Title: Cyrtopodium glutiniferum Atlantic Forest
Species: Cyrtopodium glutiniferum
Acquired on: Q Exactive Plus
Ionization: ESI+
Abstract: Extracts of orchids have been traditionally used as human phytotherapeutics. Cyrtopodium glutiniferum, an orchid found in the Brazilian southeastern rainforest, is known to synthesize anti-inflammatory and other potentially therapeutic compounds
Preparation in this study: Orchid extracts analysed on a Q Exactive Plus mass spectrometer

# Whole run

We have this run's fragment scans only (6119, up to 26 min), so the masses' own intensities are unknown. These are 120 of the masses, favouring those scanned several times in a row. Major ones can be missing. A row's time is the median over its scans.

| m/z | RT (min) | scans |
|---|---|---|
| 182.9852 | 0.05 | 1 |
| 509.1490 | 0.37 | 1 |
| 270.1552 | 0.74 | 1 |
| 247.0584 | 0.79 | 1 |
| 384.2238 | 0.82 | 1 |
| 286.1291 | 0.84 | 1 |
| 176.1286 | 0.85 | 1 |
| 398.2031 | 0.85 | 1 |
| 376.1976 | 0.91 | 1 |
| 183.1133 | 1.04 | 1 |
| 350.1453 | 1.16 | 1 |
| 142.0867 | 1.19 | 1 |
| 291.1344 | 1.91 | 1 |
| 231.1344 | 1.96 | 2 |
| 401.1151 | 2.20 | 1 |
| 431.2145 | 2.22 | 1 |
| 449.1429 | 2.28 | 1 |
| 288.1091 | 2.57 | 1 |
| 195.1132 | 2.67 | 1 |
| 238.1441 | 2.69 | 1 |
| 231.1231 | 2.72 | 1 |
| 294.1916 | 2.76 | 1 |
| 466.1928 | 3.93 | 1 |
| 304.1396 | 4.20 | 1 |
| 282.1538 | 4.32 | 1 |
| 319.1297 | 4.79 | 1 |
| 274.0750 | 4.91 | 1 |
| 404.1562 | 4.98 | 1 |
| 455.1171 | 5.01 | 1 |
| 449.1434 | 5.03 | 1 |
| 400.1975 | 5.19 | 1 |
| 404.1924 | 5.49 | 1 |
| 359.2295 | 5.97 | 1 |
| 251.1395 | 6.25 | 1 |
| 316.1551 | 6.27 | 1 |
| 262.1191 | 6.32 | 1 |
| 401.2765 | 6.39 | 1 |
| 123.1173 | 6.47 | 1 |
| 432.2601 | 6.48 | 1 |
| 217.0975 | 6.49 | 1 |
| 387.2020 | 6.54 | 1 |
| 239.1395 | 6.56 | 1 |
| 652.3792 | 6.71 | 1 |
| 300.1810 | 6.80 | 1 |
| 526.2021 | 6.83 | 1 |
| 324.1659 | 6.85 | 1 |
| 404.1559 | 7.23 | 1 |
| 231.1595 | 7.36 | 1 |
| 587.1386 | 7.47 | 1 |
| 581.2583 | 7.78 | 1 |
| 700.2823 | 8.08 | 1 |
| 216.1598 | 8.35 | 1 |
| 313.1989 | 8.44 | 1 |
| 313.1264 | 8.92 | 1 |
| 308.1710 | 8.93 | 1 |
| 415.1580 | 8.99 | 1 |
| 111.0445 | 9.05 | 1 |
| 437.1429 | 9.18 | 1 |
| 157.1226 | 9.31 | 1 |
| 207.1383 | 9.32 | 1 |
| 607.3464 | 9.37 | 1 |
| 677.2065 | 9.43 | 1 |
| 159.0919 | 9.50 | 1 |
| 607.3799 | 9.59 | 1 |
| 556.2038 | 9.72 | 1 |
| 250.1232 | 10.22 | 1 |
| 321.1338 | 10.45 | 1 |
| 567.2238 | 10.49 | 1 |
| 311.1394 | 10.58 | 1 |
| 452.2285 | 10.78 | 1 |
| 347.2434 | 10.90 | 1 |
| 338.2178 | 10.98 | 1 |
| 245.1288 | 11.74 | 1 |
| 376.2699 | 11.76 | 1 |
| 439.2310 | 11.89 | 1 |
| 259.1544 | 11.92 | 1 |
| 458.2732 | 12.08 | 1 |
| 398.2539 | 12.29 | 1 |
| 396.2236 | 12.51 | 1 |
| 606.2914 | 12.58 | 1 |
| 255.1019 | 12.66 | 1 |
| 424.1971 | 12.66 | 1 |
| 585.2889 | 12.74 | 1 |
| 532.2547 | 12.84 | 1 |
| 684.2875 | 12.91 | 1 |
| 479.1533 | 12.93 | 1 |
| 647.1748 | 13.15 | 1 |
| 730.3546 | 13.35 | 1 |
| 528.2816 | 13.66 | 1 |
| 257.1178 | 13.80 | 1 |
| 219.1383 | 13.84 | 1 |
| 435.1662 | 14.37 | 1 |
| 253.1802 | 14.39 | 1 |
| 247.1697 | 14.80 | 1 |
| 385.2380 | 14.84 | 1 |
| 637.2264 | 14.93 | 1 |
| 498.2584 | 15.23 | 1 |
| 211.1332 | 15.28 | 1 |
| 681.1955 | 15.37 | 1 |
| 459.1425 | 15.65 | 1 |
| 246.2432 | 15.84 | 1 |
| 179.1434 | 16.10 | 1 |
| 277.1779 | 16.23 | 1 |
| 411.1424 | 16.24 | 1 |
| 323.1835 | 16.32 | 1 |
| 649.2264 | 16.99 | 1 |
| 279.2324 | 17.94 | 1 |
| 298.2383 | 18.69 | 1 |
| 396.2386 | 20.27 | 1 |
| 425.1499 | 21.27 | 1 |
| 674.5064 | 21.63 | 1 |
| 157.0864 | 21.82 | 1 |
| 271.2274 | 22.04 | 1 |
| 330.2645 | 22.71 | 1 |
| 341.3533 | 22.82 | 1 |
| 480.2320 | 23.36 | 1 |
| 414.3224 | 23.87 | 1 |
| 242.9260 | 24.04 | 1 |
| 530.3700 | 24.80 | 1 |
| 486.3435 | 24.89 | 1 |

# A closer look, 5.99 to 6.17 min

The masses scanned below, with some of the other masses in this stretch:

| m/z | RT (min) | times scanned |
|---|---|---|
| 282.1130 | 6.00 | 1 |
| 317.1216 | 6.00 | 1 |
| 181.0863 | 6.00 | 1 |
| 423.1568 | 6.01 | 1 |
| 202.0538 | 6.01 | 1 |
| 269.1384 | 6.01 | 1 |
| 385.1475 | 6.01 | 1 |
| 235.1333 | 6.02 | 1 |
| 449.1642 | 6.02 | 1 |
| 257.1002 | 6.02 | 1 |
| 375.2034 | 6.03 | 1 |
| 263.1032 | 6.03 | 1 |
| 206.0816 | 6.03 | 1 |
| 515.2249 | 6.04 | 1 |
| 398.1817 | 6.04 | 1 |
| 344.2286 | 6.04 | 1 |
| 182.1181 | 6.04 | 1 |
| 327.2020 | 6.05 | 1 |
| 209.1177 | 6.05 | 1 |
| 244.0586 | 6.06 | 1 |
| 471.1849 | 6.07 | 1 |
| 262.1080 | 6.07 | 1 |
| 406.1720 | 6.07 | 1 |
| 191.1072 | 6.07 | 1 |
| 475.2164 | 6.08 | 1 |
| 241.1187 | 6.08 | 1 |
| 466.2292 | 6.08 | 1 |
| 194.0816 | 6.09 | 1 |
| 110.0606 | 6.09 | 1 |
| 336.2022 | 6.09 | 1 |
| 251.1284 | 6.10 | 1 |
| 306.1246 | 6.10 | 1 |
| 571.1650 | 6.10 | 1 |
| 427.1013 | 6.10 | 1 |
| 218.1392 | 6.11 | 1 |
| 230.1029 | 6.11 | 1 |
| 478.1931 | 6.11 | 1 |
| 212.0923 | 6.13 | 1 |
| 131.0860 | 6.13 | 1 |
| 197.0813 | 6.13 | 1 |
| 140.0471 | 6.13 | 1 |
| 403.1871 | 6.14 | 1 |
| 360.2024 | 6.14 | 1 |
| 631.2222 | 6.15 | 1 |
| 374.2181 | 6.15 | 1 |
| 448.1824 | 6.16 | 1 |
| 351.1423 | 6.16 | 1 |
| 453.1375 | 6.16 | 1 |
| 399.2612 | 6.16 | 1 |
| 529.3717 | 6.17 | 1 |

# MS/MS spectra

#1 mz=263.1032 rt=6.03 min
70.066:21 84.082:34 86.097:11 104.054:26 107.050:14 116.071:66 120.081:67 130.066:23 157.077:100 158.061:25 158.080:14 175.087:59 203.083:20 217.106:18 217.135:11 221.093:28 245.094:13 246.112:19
Likely formula C13H14N2O4 ([M+H]+, ion C13H15N2O4+). Confidence 0.96.
Peak assignments: 70.066 C4H8N+; 84.082 C5H10N+; 107.050 C7H7O+; 116.071 C5H10NO2+; 120.081 C8H10N+; 130.066 C9H8N+; 157.077 C10H9N2+; 158.061 C10H8NO+; 175.087 C10H11N2O+ loss of C3H4O3; 203.083 C11H11N2O2+ loss of C2H4O2; 221.093 C11H13N2O3+ loss of C2H2O; 245.094 C13H13N2O3+ loss of H2O

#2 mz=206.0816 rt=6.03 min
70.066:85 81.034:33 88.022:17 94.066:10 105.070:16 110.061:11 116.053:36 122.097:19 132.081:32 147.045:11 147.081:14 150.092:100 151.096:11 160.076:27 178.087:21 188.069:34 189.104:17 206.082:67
The ion is C11H12NO3+. Confidence 0.98.
Peak assignments: 70.066 C4H8N+; 81.034 C5H5O+; 94.066 C6H8N+; 105.070 C8H9+; 110.061 C6H8NO+ loss of C5H4O2; 122.097 C8H12N+ loss of C3O3; 132.081 C9H10N+ loss of C2H2O3; 147.045 C9H7O2+ loss of C2H5NO; 147.081 C10H11O+ loss of CHNO2; 150.092 C9H12NO+ loss of C2O2; 160.076 C10H10NO+ loss of CH2O2; 178.087 C10H12NO2+ loss of CO; 206.082 precursor

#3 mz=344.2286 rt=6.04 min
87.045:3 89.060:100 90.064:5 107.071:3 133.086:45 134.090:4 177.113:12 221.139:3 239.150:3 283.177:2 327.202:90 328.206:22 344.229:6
[M+NH4]+ of C14H30O8: heptaethylene glycol, OCCOCCOCCOCCOCCOCCOCCO, or an isomer much like it. Confidence 0.98. Class: Organooxygen compounds.
Peak assignments: 89.060 C4H9O2+; 133.086 C6H13O3+; 177.113 C8H17O4+; 327.202 C14H31O8+ loss of NH3; 344.229 precursor
Ranked candidates for C14H30O8 [M+NH4]+: heptaethylene glycol, OCCOCCOCCOCCOCCOCCOCCO: 0.48; not listed: 0.52

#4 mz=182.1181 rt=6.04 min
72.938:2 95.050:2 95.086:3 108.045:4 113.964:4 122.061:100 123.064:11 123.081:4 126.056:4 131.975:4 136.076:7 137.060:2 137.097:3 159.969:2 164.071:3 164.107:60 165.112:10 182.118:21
Likely formula C10H15NO2 ([M+H]+, ion C10H16NO2+). Confidence 0.96.
Peak assignments: 122.061 C7H8NO+ loss of C3H8O; 126.056 C6H8NO2+ loss of C4H8; 136.076 C8H10NO+ loss of C2H6O; 164.107 C10H14NO+ loss of H2O; 182.118 precursor

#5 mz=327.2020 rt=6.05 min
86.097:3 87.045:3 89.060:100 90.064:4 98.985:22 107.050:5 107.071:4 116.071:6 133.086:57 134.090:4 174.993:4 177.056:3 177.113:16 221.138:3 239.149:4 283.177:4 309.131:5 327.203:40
Comes out with scan 3, and the two masses fit one molecule, C14H30O8, as [M+NH4]+ there and [M+H]+ here. [M+H]+ of C14H30O8: heptaethylene glycol, OCCOCCOCCOCCOCCOCCOCCO, or an isomer much like it. Confidence 0.95. Class: Organooxygen compounds.
Peak assignments: 89.060 C4H9O2+; 107.050 C7H7O+; 133.086 C6H13O3+; 177.113 C8H17O4+; 283.177 C12H27O7+ loss of C2H4O; 327.203 precursor
Ranked candidates for C14H30O8 [M+H]+: heptaethylene glycol, OCCOCCOCCOCCOCCOCCOCCO: 0.46; not listed: 0.54

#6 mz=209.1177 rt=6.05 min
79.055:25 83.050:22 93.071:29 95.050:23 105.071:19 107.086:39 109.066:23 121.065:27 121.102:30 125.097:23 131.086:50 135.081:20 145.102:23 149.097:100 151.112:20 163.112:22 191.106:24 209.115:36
The ion is C12H17O3+. A better scan would help confirm this. Confidence 0.98.
Peak assignments: 79.055 C6H7+; 83.050 C5H7O+; 93.071 C7H9+; 95.050 C6H7O+; 105.071 C8H9+; 107.086 C8H11+; 109.066 C7H9O+; 121.065 C8H9O+ loss of C4H8O2; 121.102 C9H13+ loss of C3H4O3; 125.097 C8H13O+ loss of C4H4O2; 131.086 C10H11+ loss of C2H6O3; 135.081 C9H11O+ loss of C3H6O2; 145.102 C11H13+ loss of CH2O2 + H2O; 149.097 C10H13O+ loss of C2H4O2; 151.112 C10H15O+ loss of C2H2O2; 163.112 C11H15O+ loss of CH2O2

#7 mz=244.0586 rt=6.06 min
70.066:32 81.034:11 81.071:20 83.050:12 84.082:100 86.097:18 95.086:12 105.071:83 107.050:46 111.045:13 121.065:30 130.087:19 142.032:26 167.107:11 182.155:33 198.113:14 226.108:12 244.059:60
Tentative composition C11H11NNaO4+. Another ion of the same compound would help confirm this.

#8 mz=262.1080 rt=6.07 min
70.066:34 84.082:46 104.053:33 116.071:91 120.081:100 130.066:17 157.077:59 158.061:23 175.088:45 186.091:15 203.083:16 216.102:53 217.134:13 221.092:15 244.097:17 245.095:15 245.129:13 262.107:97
Tentative composition C14H16NO4+. Confidence 0.75.
Peak assignments: 70.066 C4H8N+; 84.082 C5H10N+; 116.071 C5H10NO2+; 120.081 C8H10N+; 130.066 C9H8N+; 158.061 C10H8NO+; 186.091 C12H12NO+ loss of C2H4O3; 216.102 C13H14NO2+ loss of CH2O2; 244.097 C14H14NO3+ loss of H2O; 262.107 precursor

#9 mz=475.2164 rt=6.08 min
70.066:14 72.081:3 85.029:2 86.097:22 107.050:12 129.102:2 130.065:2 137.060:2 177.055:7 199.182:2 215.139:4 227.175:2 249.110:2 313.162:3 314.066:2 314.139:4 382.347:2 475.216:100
Low-mass fragments fit 130.065 C9H8N+, 107.050 C7H7O+, 86.097 C5H12N+, 85.029 C4H5O2+, 72.081 C4H10N+, 70.066 C4H8N+. Commonly read as 86.097 (leucine or isoleucine immonium), 70.066 (proline immonium), though other structures fit. Formula: undetermined. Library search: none.

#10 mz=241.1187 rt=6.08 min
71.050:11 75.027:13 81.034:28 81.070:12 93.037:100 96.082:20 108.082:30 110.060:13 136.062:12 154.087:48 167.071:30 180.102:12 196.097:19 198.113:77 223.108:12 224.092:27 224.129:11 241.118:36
Tentative composition C11H17N2O4+. Confidence 0.79.
Peak assignments: 71.050 C4H7O+; 81.034 C5H5O+; 81.070 C6H9+; 96.082 C6H10N+; 108.082 C7H10N+; 110.060 C6H8NO+; 136.062 C4H10NO4+; 154.087 C8H12NO2+ loss of C3H5NO2; 167.071 C9H11O3+ loss of C2H6N2O; 180.102 C10H14NO2+ loss of CH3NO2; 196.097 C10H14NO3+ loss of CH3NO; 198.113 C10H16NO3+ loss of HNCO; 223.108 C11H15N2O3+ loss of H2O; 224.092 C11H14NO4+ loss of NH3; 241.118 precursor

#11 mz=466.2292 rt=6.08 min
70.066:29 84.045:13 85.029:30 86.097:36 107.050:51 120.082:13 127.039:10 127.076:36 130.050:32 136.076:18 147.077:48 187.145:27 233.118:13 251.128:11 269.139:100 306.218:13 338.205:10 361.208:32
The ion is C20H36NO11+. Confidence 0.98.
Peak assignments: 85.029 C4H5O2+; 107.050 C7H7O+; 127.039 C6H7O3+; 127.076 C7H11O2+; 233.118 C14H17O3+; 251.128 C14H19O4+; 269.139 C14H21O5+

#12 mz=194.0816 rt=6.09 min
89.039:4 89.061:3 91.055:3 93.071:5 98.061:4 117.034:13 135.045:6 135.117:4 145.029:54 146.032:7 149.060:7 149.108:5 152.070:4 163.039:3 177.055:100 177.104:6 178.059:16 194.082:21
Tentative: Ferulamide (C10H11NO3, [M+H]+), COc1cc(C=CC(N)=O)ccc1O, or a close isomer. Compound class: Phenylpropanoids and polyketides / Cinnamic acids and derivatives.
Peak assignments: 89.039 C7H5+; 91.055 C7H7+; 117.034 C8H5O+ loss of C2H7NO2; 135.045 C8H7O2+ loss of C2H5NO; 145.029 C9H5O2+; 149.060 C9H9O2+ loss of CH3NO; 163.039 C9H7O3+ loss of CH5N; 177.055 C10H9O3+ loss of NH3; 194.082 precursor

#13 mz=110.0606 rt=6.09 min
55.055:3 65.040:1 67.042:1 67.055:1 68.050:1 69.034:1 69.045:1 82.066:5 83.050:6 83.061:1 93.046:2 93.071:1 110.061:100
The ion is C6H8NO+. Confidence 0.95.
Peak assignments: 55.055 C4H7+ loss of C2HNO; 65.040 C5H5+ loss of CH3NO; 67.055 C5H7+ loss of HNCO; 68.050 C4H6N+ loss of C2H2O; 69.034 C4H5O+ loss of C2H3N; 82.066 C5H8N+ loss of CO; 83.050 C5H7O+ loss of HCN; 110.061 precursor

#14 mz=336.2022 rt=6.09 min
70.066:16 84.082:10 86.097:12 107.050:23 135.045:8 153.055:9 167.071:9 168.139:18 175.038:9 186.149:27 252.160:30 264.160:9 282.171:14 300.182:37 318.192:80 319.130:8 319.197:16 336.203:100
Likely formula C15H29NO7 ([M+H]+, ion C15H30NO7+). Confidence 0.95.
Peak assignments: 70.066 C4H8N+; 84.082 C5H10N+; 86.097 C5H12N+; 107.050 C7H7O+; 135.045 C8H7O2+; 153.055 C8H9O3+; 167.071 C9H11O3+; 168.139 C10H18NO+; 186.149 C10H20NO2+; 252.160 C14H22NO3+; 264.160 C15H22NO3+; 282.171 C15H24NO4+ loss of 3 H2O; 300.182 C15H26NO5+ loss of 2 H2O; 318.192 C15H28NO6+ loss of H2O; 336.203 precursor

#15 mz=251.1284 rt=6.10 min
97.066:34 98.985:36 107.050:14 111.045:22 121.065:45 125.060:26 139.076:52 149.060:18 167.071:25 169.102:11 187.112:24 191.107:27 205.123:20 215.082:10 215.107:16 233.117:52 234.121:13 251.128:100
The ion is C14H19O4+. Confidence 0.99.
Peak assignments: 97.066 C6H9O+; 107.050 C7H7O+; 111.045 C6H7O2+; 121.065 C8H9O+; 125.060 C7H9O2+; 139.076 C8H11O2+; 149.060 C9H9O2+; 167.071 C9H11O3+ loss of C5H8O; 169.102 C13H13+; 187.112 C13H15O+ loss of CH2O2 + H2O; 191.107 C12H15O2+ loss of C2H4O2; 205.123 C13H17O2+ loss of CH2O2; 215.107 C14H15O2+ loss of 2 H2O; 251.128 precursor

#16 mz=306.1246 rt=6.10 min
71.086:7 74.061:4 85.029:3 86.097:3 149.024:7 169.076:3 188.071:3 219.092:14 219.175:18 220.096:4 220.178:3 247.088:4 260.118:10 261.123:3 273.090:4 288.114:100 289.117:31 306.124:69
Likely formula C18H15N3O2 ([M+H]+, ion C18H16N3O2+). Confidence 0.81.
Peak assignments: 74.061 C3H8NO+; 219.092 C15H11N2+ loss of C3H5NO2; 288.114 C18H14N3O+ loss of H2O; 306.124 precursor

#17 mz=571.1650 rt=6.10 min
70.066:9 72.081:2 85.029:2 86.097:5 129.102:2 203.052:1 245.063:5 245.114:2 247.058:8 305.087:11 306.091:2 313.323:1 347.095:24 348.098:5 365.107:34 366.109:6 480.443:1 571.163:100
Low-mass fragments fit 86.097 C5H12N+, 85.029 C4H5O2+, 72.081 C4H10N+. Commonly read as 86.097 (leucine or isoleucine immonium), though other structures fit. Formula: undetermined. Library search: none.

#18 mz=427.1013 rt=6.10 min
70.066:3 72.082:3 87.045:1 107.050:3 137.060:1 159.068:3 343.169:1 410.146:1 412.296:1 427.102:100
Low-mass fragments fit 107.050 C7H7O+, 87.045 C4H7O2+, 72.082 C4H10N+, 70.066 C4H8N+. Commonly read as 70.066 (proline immonium), though other structures fit. Formula: undetermined. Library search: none.

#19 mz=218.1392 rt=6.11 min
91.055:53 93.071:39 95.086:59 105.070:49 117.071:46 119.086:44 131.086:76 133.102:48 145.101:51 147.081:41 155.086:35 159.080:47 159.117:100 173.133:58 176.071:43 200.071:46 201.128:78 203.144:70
The ion is C10H20NO4+. A better scan would help confirm this.

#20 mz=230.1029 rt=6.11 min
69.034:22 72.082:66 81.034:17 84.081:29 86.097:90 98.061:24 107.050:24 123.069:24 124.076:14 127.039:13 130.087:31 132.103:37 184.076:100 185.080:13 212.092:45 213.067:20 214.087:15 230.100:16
Neutral losses: H2O to 212.092, C5H8O4 to 98.061. Low-mass fragments fit 132.103 C6H14NO2+, 130.087 C6H12NO2+, 127.039 C6H7O3+, 124.076 C7H10NO+, 107.050 C7H7O+, 98.061 C5H8NO+, 86.097 C5H12N+, 84.081 C5H10N+, 81.034 C5H5O+, 72.082 C4H10N+, 69.034 C4H5O+. Commonly read as 84.081 (lysine or pipecolate immonium), though other structures fit. Formula: undetermined. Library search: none.

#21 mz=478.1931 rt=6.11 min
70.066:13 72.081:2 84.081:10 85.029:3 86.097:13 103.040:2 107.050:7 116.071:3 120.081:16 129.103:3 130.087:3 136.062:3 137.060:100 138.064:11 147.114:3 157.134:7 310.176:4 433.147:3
Likely formula C20H28O12 ([M+NH4]+, ion C20H32NO12+). Confidence 0.95. Class: Organooxygen compounds.
Peak assignments: 107.050 C7H7O+; 137.060 C8H9O2+
Ranked candidates for C20H28O12 [M+NH4]+: CC(=O)c1ccc(OC2OC(COC3OC(CO)C(O)C(O)C3O)C(O)C(O)C2O)cc1: 0.28; CC(=O)c1ccc(OC2OC(CO)C(O)C(O)C2OC2OC(CO)C(O)C(O)C2O)cc1 (in silico): 0.03; not listed: 0.69

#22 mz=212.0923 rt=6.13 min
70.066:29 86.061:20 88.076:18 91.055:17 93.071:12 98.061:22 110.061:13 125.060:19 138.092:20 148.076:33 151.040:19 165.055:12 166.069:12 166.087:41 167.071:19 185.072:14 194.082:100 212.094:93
Likely formula C10H13NO4 ([M+H]+, ion C10H14NO4+). Confidence 0.72.
Peak assignments: 70.066 C4H8N+; 86.061 C4H8NO+; 88.076 C4H10NO+; 91.055 C7H7+; 93.071 C7H9+; 98.061 C5H8NO+; 110.061 C6H8NO+; 125.060 C7H9O2+ loss of C3H5NO2; 138.092 C8H12NO+ loss of C2H2O3; 148.076 C9H10NO+ loss of CH2O2 + H2O; 151.040 C8H7O3+ loss of C2H7NO; 165.055 C9H9O3+ loss of CH5NO; 166.087 C9H12NO2+ loss of CH2O2; 167.071 C9H11O3+ loss of CH3NO; 194.082 C10H12NO3+ loss of H2O; 212.094 precursor

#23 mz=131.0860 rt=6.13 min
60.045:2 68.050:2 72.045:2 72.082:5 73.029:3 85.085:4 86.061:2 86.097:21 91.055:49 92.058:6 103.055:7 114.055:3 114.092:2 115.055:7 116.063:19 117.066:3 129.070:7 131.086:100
Neutral losses: C2H4 to 103.055. Low-mass fragments fit 129.070 C10H9+, 115.055 C9H7+, 103.055 C8H7+, 91.055 C7H7+. Commonly read as 91.055 (benzyl or tropylium), though other structures fit. Formula: undetermined. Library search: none.

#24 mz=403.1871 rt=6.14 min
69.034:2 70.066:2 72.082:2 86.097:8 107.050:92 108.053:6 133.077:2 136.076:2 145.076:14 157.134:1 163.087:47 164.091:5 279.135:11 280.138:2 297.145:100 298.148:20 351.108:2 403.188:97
Ranked ion formulas (unconfirmed): C21H27N2O6+, score 0.71. The first would be C21H26N2O6 as [M+H]+. Assuming C21H27N2O6+: assigned product ions: 297.145 C14H21N2O5+, 279.135 C14H19N2O4+, 163.087 C9H11N2O+, 145.076 C9H9N2+, 107.050 C7H7O+, 86.097 C5H12N+. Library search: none.

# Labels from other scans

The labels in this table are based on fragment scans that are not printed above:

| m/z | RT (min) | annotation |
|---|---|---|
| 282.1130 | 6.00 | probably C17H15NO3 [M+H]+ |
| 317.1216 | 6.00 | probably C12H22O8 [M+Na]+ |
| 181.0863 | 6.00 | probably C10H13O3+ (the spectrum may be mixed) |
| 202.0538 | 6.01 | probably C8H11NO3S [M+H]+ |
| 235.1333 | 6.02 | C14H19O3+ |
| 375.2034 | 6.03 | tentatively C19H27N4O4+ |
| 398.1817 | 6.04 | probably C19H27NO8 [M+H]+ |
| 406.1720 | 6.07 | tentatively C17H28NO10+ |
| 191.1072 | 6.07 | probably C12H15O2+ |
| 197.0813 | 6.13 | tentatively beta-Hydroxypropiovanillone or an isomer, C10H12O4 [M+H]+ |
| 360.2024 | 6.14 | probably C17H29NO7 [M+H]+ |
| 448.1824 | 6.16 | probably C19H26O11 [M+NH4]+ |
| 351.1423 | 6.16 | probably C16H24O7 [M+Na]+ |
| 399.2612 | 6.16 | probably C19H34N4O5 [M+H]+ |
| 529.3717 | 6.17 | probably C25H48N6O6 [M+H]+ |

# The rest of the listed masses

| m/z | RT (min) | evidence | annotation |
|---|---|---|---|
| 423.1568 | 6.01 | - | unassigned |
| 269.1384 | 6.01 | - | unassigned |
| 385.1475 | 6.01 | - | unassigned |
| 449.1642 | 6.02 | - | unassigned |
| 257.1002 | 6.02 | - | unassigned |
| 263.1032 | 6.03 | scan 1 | probably C13H14N2O4 [M+H]+ |
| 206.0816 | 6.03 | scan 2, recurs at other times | C11H12NO3+ (perhaps background, or a peak's tail) |
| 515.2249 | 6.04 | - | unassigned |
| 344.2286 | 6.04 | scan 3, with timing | probably [M+NH4]+ of the molecule that gives 327.2020 (heptaethylene glycol or an isomer), usually a lab contaminant |
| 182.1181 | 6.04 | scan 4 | probably C10H15NO2 [M+H]+ |
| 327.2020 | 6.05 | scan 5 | heptaethylene glycol or an isomer, C14H30O8 [M+H]+, usually a lab contaminant |
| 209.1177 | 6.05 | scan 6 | probably C12H17O3+ |
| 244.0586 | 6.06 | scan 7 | tentatively C11H11NNaO4+ |
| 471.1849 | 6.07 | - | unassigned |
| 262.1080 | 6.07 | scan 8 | tentatively C14H16NO4+ |
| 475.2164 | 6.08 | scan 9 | unassigned |
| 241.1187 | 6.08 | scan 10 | tentatively C11H17N2O4+ |
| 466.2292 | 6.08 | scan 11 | C20H36NO11+ |
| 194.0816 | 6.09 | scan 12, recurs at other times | tentatively Ferulamide or an isomer, C10H11NO3 [M+H]+ (perhaps background, or a peak's tail) |
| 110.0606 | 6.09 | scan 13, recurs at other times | C6H8NO+ (perhaps background, or a peak's tail) |
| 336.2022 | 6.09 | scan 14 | probably C15H29NO7 [M+H]+ |
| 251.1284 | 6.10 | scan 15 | C14H19O4+ |
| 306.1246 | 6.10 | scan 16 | probably C18H15N3O2 [M+H]+ |
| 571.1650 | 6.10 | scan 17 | unassigned |
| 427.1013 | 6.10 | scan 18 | unassigned |
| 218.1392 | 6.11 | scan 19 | probably C10H20NO4+ |
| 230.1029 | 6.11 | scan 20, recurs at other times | unassigned (perhaps background, or a peak's tail) |
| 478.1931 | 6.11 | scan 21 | probably C20H28O12 [M+NH4]+ |
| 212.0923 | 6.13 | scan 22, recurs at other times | probably C10H13NO4 [M+H]+ (perhaps background, or a peak's tail) |
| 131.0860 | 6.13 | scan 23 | unassigned |
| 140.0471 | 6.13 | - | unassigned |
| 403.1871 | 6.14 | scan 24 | unassigned |
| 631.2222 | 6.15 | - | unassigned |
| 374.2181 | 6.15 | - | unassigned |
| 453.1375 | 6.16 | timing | probably [M+Na]+ of the molecule that gives 448.1824 (C19H26O11) |

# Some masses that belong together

- At 6.05 min, 2 masses probably come from one molecule, heptaethylene glycol or an isomer (C14H30O8), usually a lab contaminant: 327.2020 [M+H]+ and 344.2286 [M+NH4]+.
- At 6.16 min, 2 masses probably come from one molecule, C19H26O11: 448.1824 [M+NH4]+ and 453.1375 [M+Na]+.